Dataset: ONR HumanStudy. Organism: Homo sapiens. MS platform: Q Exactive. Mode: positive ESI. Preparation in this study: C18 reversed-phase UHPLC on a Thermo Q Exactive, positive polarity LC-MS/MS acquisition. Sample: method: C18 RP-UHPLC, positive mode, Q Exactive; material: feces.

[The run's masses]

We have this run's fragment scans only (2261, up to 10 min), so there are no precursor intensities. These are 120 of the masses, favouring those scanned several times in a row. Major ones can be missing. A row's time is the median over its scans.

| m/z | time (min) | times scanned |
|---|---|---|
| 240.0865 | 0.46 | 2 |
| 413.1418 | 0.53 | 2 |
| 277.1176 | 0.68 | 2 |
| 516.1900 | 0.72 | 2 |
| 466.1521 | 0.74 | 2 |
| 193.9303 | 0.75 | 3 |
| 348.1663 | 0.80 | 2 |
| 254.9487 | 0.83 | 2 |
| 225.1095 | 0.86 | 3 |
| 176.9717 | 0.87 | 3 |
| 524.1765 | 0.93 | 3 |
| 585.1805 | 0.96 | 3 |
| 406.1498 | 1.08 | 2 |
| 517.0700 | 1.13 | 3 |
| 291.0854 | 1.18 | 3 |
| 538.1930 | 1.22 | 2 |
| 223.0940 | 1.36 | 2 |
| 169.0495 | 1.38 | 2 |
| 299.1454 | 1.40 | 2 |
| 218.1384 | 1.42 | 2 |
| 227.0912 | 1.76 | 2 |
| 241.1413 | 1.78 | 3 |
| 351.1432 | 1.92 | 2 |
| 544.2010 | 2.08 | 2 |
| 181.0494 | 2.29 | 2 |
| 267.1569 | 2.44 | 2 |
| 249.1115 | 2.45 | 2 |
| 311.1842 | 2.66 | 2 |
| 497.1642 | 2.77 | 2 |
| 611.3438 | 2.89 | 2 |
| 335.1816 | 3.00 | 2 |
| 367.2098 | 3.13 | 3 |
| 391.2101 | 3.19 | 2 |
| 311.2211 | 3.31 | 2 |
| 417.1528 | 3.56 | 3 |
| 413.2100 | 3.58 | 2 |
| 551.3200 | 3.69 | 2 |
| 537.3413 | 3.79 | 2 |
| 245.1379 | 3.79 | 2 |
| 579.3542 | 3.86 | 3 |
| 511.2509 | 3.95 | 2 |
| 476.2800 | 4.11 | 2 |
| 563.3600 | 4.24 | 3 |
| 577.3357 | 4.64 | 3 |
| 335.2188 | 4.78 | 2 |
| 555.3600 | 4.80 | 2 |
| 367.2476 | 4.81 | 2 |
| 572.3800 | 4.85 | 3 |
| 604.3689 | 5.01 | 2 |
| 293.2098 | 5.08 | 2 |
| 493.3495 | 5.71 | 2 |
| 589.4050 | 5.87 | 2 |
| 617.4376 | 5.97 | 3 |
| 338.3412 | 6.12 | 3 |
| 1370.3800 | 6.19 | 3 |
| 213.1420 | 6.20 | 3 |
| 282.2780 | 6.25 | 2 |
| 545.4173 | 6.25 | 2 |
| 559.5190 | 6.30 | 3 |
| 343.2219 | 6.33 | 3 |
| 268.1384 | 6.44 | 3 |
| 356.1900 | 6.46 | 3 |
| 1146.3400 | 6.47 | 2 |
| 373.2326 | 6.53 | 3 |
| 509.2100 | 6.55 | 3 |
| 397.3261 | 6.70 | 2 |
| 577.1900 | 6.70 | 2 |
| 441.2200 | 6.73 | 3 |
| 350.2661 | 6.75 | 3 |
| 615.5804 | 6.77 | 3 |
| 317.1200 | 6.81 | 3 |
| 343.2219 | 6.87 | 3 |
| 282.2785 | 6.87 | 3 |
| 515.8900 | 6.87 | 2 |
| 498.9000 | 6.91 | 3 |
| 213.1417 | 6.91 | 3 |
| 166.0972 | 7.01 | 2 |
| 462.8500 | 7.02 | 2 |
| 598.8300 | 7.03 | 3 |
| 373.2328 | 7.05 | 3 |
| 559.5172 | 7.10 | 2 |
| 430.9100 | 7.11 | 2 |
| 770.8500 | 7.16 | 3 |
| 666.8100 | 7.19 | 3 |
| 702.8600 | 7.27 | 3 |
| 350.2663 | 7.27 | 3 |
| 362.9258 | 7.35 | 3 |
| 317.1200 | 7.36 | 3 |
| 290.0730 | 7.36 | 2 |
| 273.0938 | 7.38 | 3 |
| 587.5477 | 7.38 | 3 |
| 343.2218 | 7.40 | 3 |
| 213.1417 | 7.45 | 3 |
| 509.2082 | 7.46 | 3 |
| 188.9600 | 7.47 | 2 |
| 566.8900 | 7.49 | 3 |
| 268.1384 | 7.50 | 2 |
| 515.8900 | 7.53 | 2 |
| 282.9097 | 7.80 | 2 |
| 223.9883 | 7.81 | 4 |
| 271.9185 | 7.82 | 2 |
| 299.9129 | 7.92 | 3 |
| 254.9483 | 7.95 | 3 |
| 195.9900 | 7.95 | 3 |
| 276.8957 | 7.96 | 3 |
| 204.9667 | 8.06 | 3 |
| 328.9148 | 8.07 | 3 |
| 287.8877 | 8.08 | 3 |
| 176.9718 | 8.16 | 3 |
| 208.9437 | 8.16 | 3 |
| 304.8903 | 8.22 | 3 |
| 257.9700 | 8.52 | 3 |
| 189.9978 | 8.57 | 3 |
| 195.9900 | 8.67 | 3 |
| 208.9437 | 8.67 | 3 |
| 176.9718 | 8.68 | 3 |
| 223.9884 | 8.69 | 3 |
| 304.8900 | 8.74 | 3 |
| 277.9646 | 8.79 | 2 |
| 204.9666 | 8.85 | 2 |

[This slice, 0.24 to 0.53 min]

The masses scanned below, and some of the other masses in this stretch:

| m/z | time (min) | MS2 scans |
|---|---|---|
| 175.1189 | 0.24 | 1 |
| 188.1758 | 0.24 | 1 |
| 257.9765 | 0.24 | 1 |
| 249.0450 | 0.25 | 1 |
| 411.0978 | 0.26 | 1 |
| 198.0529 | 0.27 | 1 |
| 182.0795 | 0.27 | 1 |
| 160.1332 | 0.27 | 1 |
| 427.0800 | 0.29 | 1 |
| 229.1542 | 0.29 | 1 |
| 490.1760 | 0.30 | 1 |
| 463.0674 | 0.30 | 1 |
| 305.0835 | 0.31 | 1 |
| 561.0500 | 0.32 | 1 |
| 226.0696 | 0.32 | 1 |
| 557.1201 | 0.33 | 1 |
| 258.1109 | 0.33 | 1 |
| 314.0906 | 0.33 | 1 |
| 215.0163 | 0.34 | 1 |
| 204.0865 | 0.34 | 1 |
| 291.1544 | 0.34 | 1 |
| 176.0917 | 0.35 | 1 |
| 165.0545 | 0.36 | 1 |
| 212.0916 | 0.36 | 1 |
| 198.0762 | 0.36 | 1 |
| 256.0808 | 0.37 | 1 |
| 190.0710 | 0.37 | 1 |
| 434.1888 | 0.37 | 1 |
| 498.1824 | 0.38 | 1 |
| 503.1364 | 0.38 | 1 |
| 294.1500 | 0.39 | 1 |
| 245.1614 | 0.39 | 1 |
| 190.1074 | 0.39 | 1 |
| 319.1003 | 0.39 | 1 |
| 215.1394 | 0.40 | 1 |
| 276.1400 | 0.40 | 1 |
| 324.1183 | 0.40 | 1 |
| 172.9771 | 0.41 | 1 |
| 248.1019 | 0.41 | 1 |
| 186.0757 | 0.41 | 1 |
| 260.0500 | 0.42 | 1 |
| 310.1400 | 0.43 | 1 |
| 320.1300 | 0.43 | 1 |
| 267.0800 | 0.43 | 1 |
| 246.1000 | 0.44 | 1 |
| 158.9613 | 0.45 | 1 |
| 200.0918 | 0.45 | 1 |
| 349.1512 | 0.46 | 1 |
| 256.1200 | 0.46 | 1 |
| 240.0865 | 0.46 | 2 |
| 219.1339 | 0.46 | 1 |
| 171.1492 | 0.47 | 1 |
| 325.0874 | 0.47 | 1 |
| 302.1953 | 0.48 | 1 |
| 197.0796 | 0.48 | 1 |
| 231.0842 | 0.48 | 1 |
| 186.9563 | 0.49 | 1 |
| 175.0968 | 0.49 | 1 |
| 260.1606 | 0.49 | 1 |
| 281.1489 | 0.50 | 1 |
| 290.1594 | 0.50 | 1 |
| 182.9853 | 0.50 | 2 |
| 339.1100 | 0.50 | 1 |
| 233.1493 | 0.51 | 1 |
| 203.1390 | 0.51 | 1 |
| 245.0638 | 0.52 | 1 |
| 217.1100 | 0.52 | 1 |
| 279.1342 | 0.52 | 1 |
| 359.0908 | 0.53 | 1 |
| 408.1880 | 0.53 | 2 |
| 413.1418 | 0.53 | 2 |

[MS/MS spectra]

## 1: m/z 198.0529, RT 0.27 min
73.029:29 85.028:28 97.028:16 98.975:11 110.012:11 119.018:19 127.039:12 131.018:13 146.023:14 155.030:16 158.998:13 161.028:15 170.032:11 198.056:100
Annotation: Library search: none. No confident formula. Small ions: 85.028 C4H5O2+, 73.029 C3H5O2+.

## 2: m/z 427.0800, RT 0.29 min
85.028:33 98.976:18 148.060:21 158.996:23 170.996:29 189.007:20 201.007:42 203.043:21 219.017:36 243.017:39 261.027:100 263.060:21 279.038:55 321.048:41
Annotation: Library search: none. Formula candidates: C17H19N2O9S+, score 0.20. Small ions: 85.028 C4H5O2+.

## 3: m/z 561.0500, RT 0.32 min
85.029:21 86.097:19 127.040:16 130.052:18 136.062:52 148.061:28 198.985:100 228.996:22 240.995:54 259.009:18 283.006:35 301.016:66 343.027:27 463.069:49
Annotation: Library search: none. No confident formula. Small ions: 86.097 C5H12N+, 85.029 C4H5O2+. Often a marker: 86.097 (leucine or isoleucine immonium); isomers are possible.

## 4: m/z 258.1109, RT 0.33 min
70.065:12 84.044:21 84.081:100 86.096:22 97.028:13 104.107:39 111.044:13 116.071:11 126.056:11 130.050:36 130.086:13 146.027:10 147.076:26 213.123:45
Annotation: Best ion formula, uncertain: C8H21NO6P+. A better scan would help confirm this. (p = 0.89).
Peaks: 70.065 = C4H8N+; 84.044 = C4H6NO+; 84.081 = C5H10N+; 86.096 = C5H12N+; 97.028 = C5H5O2+; 104.107 = C5H14NO+; 111.044 = C6H7O2+; 116.071 = C5H10NO2+; 130.050 = C5H8NO3+; 130.086 = C6H12NO2+

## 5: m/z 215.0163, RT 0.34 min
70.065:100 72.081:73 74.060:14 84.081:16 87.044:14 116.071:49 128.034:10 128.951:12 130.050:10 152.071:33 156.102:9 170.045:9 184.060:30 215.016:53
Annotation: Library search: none. No confident formula. Small ions: 87.044 C4H7O2+.

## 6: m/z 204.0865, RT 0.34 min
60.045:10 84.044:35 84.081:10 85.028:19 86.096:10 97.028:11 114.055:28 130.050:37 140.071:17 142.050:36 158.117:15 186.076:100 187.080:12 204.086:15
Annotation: C8H14NO5+; most likely C8H13NO5 as [M+H]+. No structure assigned. (p = 0.82).
Peaks: 60.045 = C2H6NO+; 84.044 = C4H6NO+; 84.081 = C5H10N+; 85.028 = C4H5O2+; 86.096 = C5H12N+; 97.028 = C5H5O2+; 114.055 = C5H8NO2+ loss of C3H6O3; 130.050 = C5H8NO3+ loss of C3H6O2; 140.071 = C7H10NO2+ loss of CH2O2 + H2O; 142.050 = C6H8NO3+ loss of C2H6O2; 186.076 = C8H12NO4+ loss of H2O; 204.086 = C8H14NO5+ precursor

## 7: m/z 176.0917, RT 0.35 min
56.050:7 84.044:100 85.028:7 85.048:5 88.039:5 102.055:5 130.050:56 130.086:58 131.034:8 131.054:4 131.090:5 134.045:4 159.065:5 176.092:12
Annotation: Likely Poly(gamma-ethyl L-glutamate), CCOC(=O)CCC(N)C(=O)O (C7H13NO4, [M+H]+). (p = 0.76). Likely class: Carboxylic acids and derivatives.
Ranked candidates for C7H13NO4 [M+H]+: Poly(gamma-ethyl L-glutamate), CCOC(=O)CCC(N)C(=O)O: 76%; other: 24%
Peaks: 56.050 = C3H6N+; 84.044 = C4H6NO+ loss of C3H8O3; 85.028 = C4H5O2+ loss of C3H9NO2; 88.039 = C3H6NO2+ loss of C4H8O2; 102.055 = C4H8NO2+ from *CCC(N)C(=O)O; 130.050 = C5H8NO3+ loss of C2H6O; 130.086 = C6H12NO2+ loss of CH2O2; 131.034 = C5H7O4+ loss of C2H7N; 159.065 = C7H11O4+ loss of NH3; 176.092 = C7H14NO4+ precursor

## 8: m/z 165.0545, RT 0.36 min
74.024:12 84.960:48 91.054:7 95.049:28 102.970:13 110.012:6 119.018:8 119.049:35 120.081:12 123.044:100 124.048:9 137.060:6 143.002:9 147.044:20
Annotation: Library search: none. No confident formula. Precursor loses H2O to 147.044, C2H2O to 123.044, CH2O2 to 119.049. Small ions: 91.054 C7H7+.

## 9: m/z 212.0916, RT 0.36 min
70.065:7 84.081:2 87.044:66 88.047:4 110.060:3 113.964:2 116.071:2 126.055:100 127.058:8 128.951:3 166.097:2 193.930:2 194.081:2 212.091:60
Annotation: C10H14NO4+; most likely C10H13NO4 as [M+H]+. No structure assigned. (p = 0.90).
Ranked candidates for C10H13NO4 [M+H]+: 4-(3-hydroxy-2-methyl-4-oxo-1-pyridinyl)butanoic acid, Cc1c(O)c(=O)ccn1CCCC(=O)O: 12%; 4-[5-hydroxy-2-(hydroxymethyl)pyridin-1-ium-1-yl]butanoate, O=C([O-])CCC[n+]1cc(O)ccc1CO: 4%; other: 84%
Peaks: 70.065 = C4H8N+; 87.044 = C4H7O2+; 126.055 = C6H8NO2+ loss of C4H6O2; 212.091 = C10H14NO4+ precursor

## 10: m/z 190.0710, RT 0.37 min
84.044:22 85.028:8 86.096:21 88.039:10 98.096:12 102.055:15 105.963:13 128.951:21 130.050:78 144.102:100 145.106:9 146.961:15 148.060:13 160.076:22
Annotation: Ion formula C7H12NO5+; adduct and structure open. (p = 1.00).
Peaks: 84.044 = C4H6NO+; 85.028 = C4H5O2+; 88.039 = C3H6NO2+; 102.055 = C4H8NO2+ loss of C3H4O3; 130.050 = C5H8NO3+ loss of C2H4O2; 148.060 = C5H10NO4+ loss of C2H2O

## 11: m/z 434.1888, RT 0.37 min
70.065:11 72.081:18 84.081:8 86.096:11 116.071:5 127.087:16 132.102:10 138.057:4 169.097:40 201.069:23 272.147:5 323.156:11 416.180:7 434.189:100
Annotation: C17H32N5O4S2+; most likely C17H31N5O4S2 as [M+H]+. No structure assigned. A better scan would help confirm this. (p = 0.81).
Peaks: 70.065 = C4H8N+; 72.081 = C4H10N+; 84.081 = C5H10N+; 86.096 = C5H12N+; 116.071 = C5H10NO2+; 127.087 = C6H11N2O+; 132.102 = C6H14NO2+; 169.097 = C8H13N2O2+; 416.180 = C17H30N5O3S2+ loss of H2O; 434.189 = C17H32N5O4S2+ precursor

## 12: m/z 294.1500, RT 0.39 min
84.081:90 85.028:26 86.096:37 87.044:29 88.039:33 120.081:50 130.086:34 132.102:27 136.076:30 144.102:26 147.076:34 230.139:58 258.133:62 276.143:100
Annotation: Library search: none. No confident formula. Small ions: 120.081 C8H10N+, 88.039 C3H6NO2+, 87.044 C4H7O2+, 86.096 C5H12N+, 85.028 C4H5O2+, 84.081 C5H10N+. Often a marker: 120.081 (phenylalanine immonium), 86.096 (leucine or isoleucine immonium), 84.081 (lysine or pipecolate immonium); isomers are possible.

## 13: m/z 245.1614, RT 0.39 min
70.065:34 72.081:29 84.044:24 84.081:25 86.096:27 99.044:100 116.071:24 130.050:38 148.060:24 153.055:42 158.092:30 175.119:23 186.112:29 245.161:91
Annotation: C10H21N4O3+; most likely C10H20N4O3 as [M+H]+. No structure assigned. A better scan would help confirm this. (p = 0.78).
Peaks: 70.065 = C4H8N+; 72.081 = C4H10N+; 84.044 = C4H6NO+; 84.081 = C5H10N+; 86.096 = C5H12N+; 99.044 = C5H7O2+; 116.071 = C5H10NO2+; 130.050 = C5H8NO3+; 158.092 = C6H12N3O2+ loss of C4H9NO; 175.119 = C6H15N4O2+ loss of C4H6O; 186.112 = C9H16NO3+ loss of CH5N3; 245.161 = C10H21N4O3+ precursor

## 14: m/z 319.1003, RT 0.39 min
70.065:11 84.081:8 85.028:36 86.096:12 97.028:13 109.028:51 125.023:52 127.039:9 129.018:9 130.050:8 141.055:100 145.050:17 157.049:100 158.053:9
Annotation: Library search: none. No confident formula. Precursor loses C6H10O5 to 157.049. Small ions: 130.050 C5H8NO3+, 86.096 C5H12N+, 85.028 C4H5O2+, 84.081 C5H10N+, 70.065 C4H8N+.

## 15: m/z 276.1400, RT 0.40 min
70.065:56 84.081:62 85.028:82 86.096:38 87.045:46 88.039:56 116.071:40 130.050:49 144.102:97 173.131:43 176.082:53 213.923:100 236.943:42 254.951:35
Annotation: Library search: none. No confident formula. Small ions: 130.050 C5H8NO3+, 116.071 C5H10NO2+, 88.039 C3H6NO2+, 87.045 C4H7O2+, 86.096 C5H12N+, 84.081 C5H10N+, 70.065 C4H8N+. Often a marker: 86.096 (leucine or isoleucine immonium), 84.081 (lysine or pipecolate immonium), 70.065 (proline immonium); isomers are possible.

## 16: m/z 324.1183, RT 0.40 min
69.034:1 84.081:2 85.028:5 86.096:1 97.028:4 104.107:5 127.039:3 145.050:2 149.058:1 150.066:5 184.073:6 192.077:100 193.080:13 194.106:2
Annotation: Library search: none. Formula candidates: C14H18N3O6+, score 0.54. Top candidate: [M+H]+ of C14H17N3O6. If C14H18N3O6+: peaks explained: 192.077 C9H10N3O2+, 150.066 C7H8N3O+, 85.028 C4H5O2+. Precursor loses C5H8O4 to 192.077.

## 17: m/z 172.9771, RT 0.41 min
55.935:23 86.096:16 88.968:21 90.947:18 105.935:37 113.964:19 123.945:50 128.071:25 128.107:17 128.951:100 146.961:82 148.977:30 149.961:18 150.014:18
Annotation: Likely inorganic or metal-containing ion. (p = 0.80)

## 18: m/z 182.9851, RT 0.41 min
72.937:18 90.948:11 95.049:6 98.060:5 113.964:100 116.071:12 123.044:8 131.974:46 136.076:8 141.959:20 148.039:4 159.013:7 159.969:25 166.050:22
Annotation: Likely inorganic or metal-containing ion. (p = 0.80)

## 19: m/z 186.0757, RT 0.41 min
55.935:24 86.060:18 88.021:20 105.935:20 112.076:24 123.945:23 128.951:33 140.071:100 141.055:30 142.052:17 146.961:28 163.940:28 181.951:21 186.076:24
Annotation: Ion formula C8H12NO4+; adduct and structure open. A better scan would help confirm this.

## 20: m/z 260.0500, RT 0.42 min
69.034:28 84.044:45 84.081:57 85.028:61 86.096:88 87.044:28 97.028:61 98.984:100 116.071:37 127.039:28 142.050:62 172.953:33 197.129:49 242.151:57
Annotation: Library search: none. No confident formula.

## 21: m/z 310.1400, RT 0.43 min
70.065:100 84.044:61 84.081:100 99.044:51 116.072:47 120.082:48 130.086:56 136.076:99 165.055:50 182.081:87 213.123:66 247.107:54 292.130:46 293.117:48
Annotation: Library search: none. Formula candidates: C14H20N3O5+, score 0.74; C12H25NO6P+, score 0.11. Top candidate: [M+H]+ of C14H19N3O5. If C14H20N3O5+: fragment formulas: 292.130 C14H18N3O4+, 247.107 C13H15N2O3+, 213.123 C10H17N2O3+, 182.081 C9H12NO3+, 165.055 C9H9O3+, 136.076 C8H10NO+, 130.086 C6H12NO2+, 120.082 C8H10N+, 116.072 C5H10NO2+, 99.044 C5H7O2+, 84.081 C5H10N+, 84.044 C4H6NO+, 70.065 C4H8N+. Precursor loses H2O to 292.130.

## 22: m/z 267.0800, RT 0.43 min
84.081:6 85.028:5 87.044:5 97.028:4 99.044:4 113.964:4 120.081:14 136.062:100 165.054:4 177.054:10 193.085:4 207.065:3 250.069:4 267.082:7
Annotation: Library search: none. Formula candidates: C12H15N2O3S+, score 0.61. Top candidate: [M+H]+ of C12H14N2O3S. If C12H15N2O3S+: assigned product ions: 193.085 C11H13O3+, 177.054 C10H9O3+, 165.054 C9H9O3+, 120.081 C8H10N+, 87.044 C4H7O2+, 85.028 C4H5O2+, 84.081 C5H10N+.

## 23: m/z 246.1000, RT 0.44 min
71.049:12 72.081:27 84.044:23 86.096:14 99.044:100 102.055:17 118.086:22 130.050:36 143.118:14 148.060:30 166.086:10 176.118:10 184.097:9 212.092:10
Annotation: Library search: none. No confident formula. Small ions: 118.086 C5H12NO2+, 102.055 C4H8NO2+, 86.096 C5H12N+, 84.044 C4H6NO+, 72.081 C4H10N+. Often a marker: 84.044 (glutamate or glutamine fragment); isomers are possible.

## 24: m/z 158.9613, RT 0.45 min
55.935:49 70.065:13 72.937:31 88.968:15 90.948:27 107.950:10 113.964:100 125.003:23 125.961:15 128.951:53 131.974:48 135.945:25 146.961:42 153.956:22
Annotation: Likely salt cluster ion. (p = 0.80)

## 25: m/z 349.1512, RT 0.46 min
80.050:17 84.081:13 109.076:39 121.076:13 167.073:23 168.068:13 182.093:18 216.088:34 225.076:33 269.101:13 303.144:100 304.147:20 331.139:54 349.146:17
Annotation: Best ion formula, uncertain: C16H21N4O5+. (p = 0.54).
Peaks: 80.050 = C5H6N+; 84.081 = C5H10N+; 109.076 = C6H9N2+; 121.076 = C7H9N2+; 182.093 = C8H12N3O2+; 216.088 = C9H14NO5+; 225.076 = C11H13O5+; 269.101 = C14H13N4O2+; 303.144 = C15H19N4O3+ loss of CH2O2; 331.139 = C16H19N4O4+ loss of H2O

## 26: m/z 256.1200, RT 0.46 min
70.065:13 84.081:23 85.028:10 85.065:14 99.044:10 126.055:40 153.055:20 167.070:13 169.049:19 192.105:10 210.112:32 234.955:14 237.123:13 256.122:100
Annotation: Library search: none. No confident formula. Precursor loses CH2O2 + H2O to 192.105. Small ions: 85.028 C4H5O2+, 84.081 C5H10N+, 70.065 C4H8N+. Often a marker: 84.081 (lysine or pipecolate immonium), 70.065 (proline immonium); isomers are possible.

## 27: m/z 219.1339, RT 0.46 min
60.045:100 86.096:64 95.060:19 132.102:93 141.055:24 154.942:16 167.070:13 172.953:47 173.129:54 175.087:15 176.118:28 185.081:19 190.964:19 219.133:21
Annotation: [M+H]+ of C9H18N2O4; a weak lead is Serylleucine, CC(C)CC(NC(=O)C(N)CO)C(=O)O or something close to it. (p = 0.60). Likely class: Carboxylic acids and derivatives. A better scan would help confirm this.
Ranked candidates for C9H18N2O4 [M+H]+: Serylleucine, CC(C)CC(NC(=O)C(N)CO)C(=O)O: 18%; Ser-Ile, CCC(C)C(NC(=O)C(N)CO)C(=O)O: 17%; other: 65%
Peaks: 60.045 = C2H6NO+; 86.096 = C5H12N+; 95.060 = C5H7N2+; 132.102 = C6H14NO2+ loss of C3H5NO2; 141.055 = C7H9O3+; 173.129 = C8H17N2O2+ loss of CH2O2; 219.133 = C9H19N2O4+ precursor

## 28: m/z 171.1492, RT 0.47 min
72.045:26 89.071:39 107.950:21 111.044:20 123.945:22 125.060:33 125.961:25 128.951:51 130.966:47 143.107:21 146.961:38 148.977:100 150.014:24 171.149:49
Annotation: Best ion formula, uncertain: C9H19N2O+. Much of the strong signal is not assigned to this ion.

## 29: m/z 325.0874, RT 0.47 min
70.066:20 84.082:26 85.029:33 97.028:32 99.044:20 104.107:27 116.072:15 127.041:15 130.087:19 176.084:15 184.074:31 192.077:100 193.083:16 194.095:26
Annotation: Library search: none. No confident formula. Small ions: 116.072 C5H10NO2+, 104.107 C5H14NO+, 85.029 C4H5O2+, 84.082 C5H10N+, 70.066 C4H8N+. Often a marker: 104.107 (choline), 84.082 (lysine or pipecolate immonium), 70.066 (proline immonium); isomers are possible.

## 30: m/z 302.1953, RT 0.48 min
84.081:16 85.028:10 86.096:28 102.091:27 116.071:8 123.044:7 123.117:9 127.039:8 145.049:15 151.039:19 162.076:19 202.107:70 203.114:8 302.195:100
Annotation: Tentatively CC1(C)CC(OC(=O)CCC(=O)O)CC(C)(C)N1CCO (C15H27NO5, [M+H]+). A better scan would help confirm this. (p = 0.54).
Ranked candidates for C15H27NO5 [M+H]+: CC1(C)CC(OC(=O)CCC(=O)O)CC(C)(C)N1CCO: 54%; other: 46%
Peaks: 84.081 = C5H10N+; 85.028 = C4H5O2+; 86.096 = C5H12N+; 102.091 = C5H12NO+; 116.071 = C5H10NO2+; 123.044 = C7H7O2+; 123.117 = C9H15+; 127.039 = C6H7O3+; 145.049 = C6H9O4+; 151.039 = C8H7O3+; 162.076 = C6H12NO4+; 202.107 = C9H16NO4+; 302.195 = C15H28NO5+ precursor

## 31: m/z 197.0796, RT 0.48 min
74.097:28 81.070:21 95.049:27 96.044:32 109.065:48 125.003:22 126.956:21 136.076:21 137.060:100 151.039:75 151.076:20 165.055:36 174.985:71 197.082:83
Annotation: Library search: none. No confident formula. Precursor loses CH4O to 165.055, C2H4O2 to 137.060. Small ions: 81.070 C6H9+.

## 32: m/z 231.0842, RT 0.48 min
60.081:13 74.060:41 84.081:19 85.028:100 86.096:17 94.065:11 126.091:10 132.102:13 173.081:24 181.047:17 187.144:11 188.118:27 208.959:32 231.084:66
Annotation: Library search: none. No confident formula. Small ions: 94.065 C6H8N+, 84.081 C5H10N+, 74.060 C3H8NO+, 60.081 C3H10N+. Often a marker: 84.081 (lysine or pipecolate immonium); isomers are possible.

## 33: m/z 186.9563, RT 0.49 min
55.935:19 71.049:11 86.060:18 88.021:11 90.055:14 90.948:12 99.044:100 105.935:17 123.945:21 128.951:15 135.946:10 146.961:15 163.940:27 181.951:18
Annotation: Reads as iron adduct ion (FeC4H5NO4+). (p = 0.91)

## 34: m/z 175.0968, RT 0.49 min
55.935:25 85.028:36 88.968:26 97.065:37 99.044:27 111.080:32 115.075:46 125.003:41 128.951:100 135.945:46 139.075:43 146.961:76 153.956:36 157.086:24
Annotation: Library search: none. No confident formula. Precursor loses H2O to 157.086, 2 H2O to 139.075, C2H4O2 to 115.075, CH2O2 + H2O to 111.080. Small ions: 85.028 C4H5O2+.

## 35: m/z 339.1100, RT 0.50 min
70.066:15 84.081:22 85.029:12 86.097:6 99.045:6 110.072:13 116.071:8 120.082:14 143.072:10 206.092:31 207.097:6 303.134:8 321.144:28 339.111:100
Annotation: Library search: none. No confident formula. Precursor loses HCl to 303.134. Small ions: 116.071 C5H10NO2+, 86.097 C5H12N+, 85.029 C4H5O2+, 84.081 C5H10N+, 70.066 C4H8N+. Often a marker: 86.097 (leucine or isoleucine immonium), 84.081 (lysine or pipecolate immonium), 70.066 (proline immonium); isomers are possible.

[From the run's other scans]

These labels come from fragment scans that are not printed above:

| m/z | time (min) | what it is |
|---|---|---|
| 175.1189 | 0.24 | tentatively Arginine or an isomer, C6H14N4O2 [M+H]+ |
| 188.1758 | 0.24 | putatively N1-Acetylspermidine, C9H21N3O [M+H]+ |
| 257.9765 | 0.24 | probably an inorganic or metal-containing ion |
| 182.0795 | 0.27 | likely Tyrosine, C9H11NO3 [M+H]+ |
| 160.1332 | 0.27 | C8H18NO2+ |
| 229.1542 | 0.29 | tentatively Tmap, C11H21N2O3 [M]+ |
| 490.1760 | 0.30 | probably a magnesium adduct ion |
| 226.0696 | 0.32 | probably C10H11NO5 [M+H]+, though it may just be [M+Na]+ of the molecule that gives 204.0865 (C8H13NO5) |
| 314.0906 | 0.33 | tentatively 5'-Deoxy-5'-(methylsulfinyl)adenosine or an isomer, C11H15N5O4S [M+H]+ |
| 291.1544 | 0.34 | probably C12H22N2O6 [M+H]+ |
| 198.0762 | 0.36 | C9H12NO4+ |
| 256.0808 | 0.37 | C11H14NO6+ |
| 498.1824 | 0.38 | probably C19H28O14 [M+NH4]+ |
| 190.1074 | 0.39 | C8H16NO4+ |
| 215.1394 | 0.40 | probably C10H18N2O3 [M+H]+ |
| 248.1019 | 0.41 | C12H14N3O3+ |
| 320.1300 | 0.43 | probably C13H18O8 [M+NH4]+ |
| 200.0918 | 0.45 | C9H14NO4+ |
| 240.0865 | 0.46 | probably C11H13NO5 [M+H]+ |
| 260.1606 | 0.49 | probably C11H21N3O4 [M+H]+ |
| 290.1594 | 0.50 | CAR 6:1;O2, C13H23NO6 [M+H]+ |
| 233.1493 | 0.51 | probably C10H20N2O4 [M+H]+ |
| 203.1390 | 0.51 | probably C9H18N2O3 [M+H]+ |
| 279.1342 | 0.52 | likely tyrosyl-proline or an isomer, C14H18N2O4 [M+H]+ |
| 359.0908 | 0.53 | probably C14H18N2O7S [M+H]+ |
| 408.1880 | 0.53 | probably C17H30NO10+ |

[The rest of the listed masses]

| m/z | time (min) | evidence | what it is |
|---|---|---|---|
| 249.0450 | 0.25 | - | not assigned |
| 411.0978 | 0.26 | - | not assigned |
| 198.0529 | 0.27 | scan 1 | not assigned |
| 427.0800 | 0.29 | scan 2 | not assigned |
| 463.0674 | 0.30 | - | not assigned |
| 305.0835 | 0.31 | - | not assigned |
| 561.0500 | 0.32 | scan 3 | not assigned |
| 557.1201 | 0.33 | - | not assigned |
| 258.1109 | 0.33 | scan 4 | tentatively C8H21NO6P+ |
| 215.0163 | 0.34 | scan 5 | not assigned |
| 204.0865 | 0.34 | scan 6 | probably C8H13NO5 [M+H]+ |
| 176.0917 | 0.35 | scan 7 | likely Poly(gamma-ethyl L-glutamate), C7H13NO4 [M+H]+ |
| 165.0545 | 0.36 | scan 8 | not assigned |
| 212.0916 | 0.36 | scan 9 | probably C10H13NO4 [M+H]+ |
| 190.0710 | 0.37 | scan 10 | C7H12NO5+ |
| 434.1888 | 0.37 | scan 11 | probably C17H31N5O4S2 [M+H]+ |
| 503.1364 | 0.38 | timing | probably [M+Na]+ of the molecule that gives 498.1824 (C19H28O14) |
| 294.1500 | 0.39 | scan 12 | not assigned |
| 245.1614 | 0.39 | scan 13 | probably C10H20N4O3 [M+H]+ |
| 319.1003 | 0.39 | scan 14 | not assigned |
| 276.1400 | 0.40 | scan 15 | not assigned |
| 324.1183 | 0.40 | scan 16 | not assigned |
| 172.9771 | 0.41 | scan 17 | probably an inorganic or metal-containing ion |
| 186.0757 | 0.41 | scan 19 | probably C8H12NO4+ |
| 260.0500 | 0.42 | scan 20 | not assigned |
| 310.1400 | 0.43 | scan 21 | not assigned |
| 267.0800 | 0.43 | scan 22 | not assigned |
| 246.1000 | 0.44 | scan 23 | not assigned |
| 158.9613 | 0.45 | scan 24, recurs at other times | probably a salt cluster ion (perhaps background, or a peak's tail) |
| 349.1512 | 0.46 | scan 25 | tentatively C16H21N4O5+ |
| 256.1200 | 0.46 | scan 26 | not assigned |
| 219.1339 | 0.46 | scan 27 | tentatively Serylleucine or an isomer, C9H18N2O4 [M+H]+ |
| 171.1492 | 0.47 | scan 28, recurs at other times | tentatively C9H19N2O+ (the spectrum may be mixed) (perhaps background, or a peak's tail) |
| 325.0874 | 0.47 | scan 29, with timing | probably [M+Na]+ of the molecule that gives 320.1300 (C13H18O8) |
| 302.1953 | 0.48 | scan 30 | tentatively CC1(C)CC(OC(=O)CCC(=O)O)CC(C)(C)N1CCO, C15H27NO5 [M+H]+, usually a lab contaminant |
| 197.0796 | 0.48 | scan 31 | not assigned |
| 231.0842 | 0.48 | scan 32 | not assigned |
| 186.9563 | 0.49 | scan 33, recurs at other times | probably an iron adduct ion (perhaps background, or a peak's tail) |
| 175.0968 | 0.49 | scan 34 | not assigned |
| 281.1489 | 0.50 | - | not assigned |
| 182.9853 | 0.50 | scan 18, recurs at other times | probably an inorganic or metal-containing ion (perhaps background, or a peak's tail) |
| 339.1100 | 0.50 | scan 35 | not assigned |
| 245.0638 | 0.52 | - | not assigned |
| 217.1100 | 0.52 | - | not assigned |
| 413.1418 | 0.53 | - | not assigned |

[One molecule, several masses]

- At 0.38 min, 2 masses probably come from one molecule, C19H28O14: 498.1824 [M+NH4]+ and 503.1364 [M+Na]+.
- At 0.43 min, 2 masses probably come from one molecule, C13H18O8: 320.1300 [M+NH4]+ and 325.0874 [M+Na]+.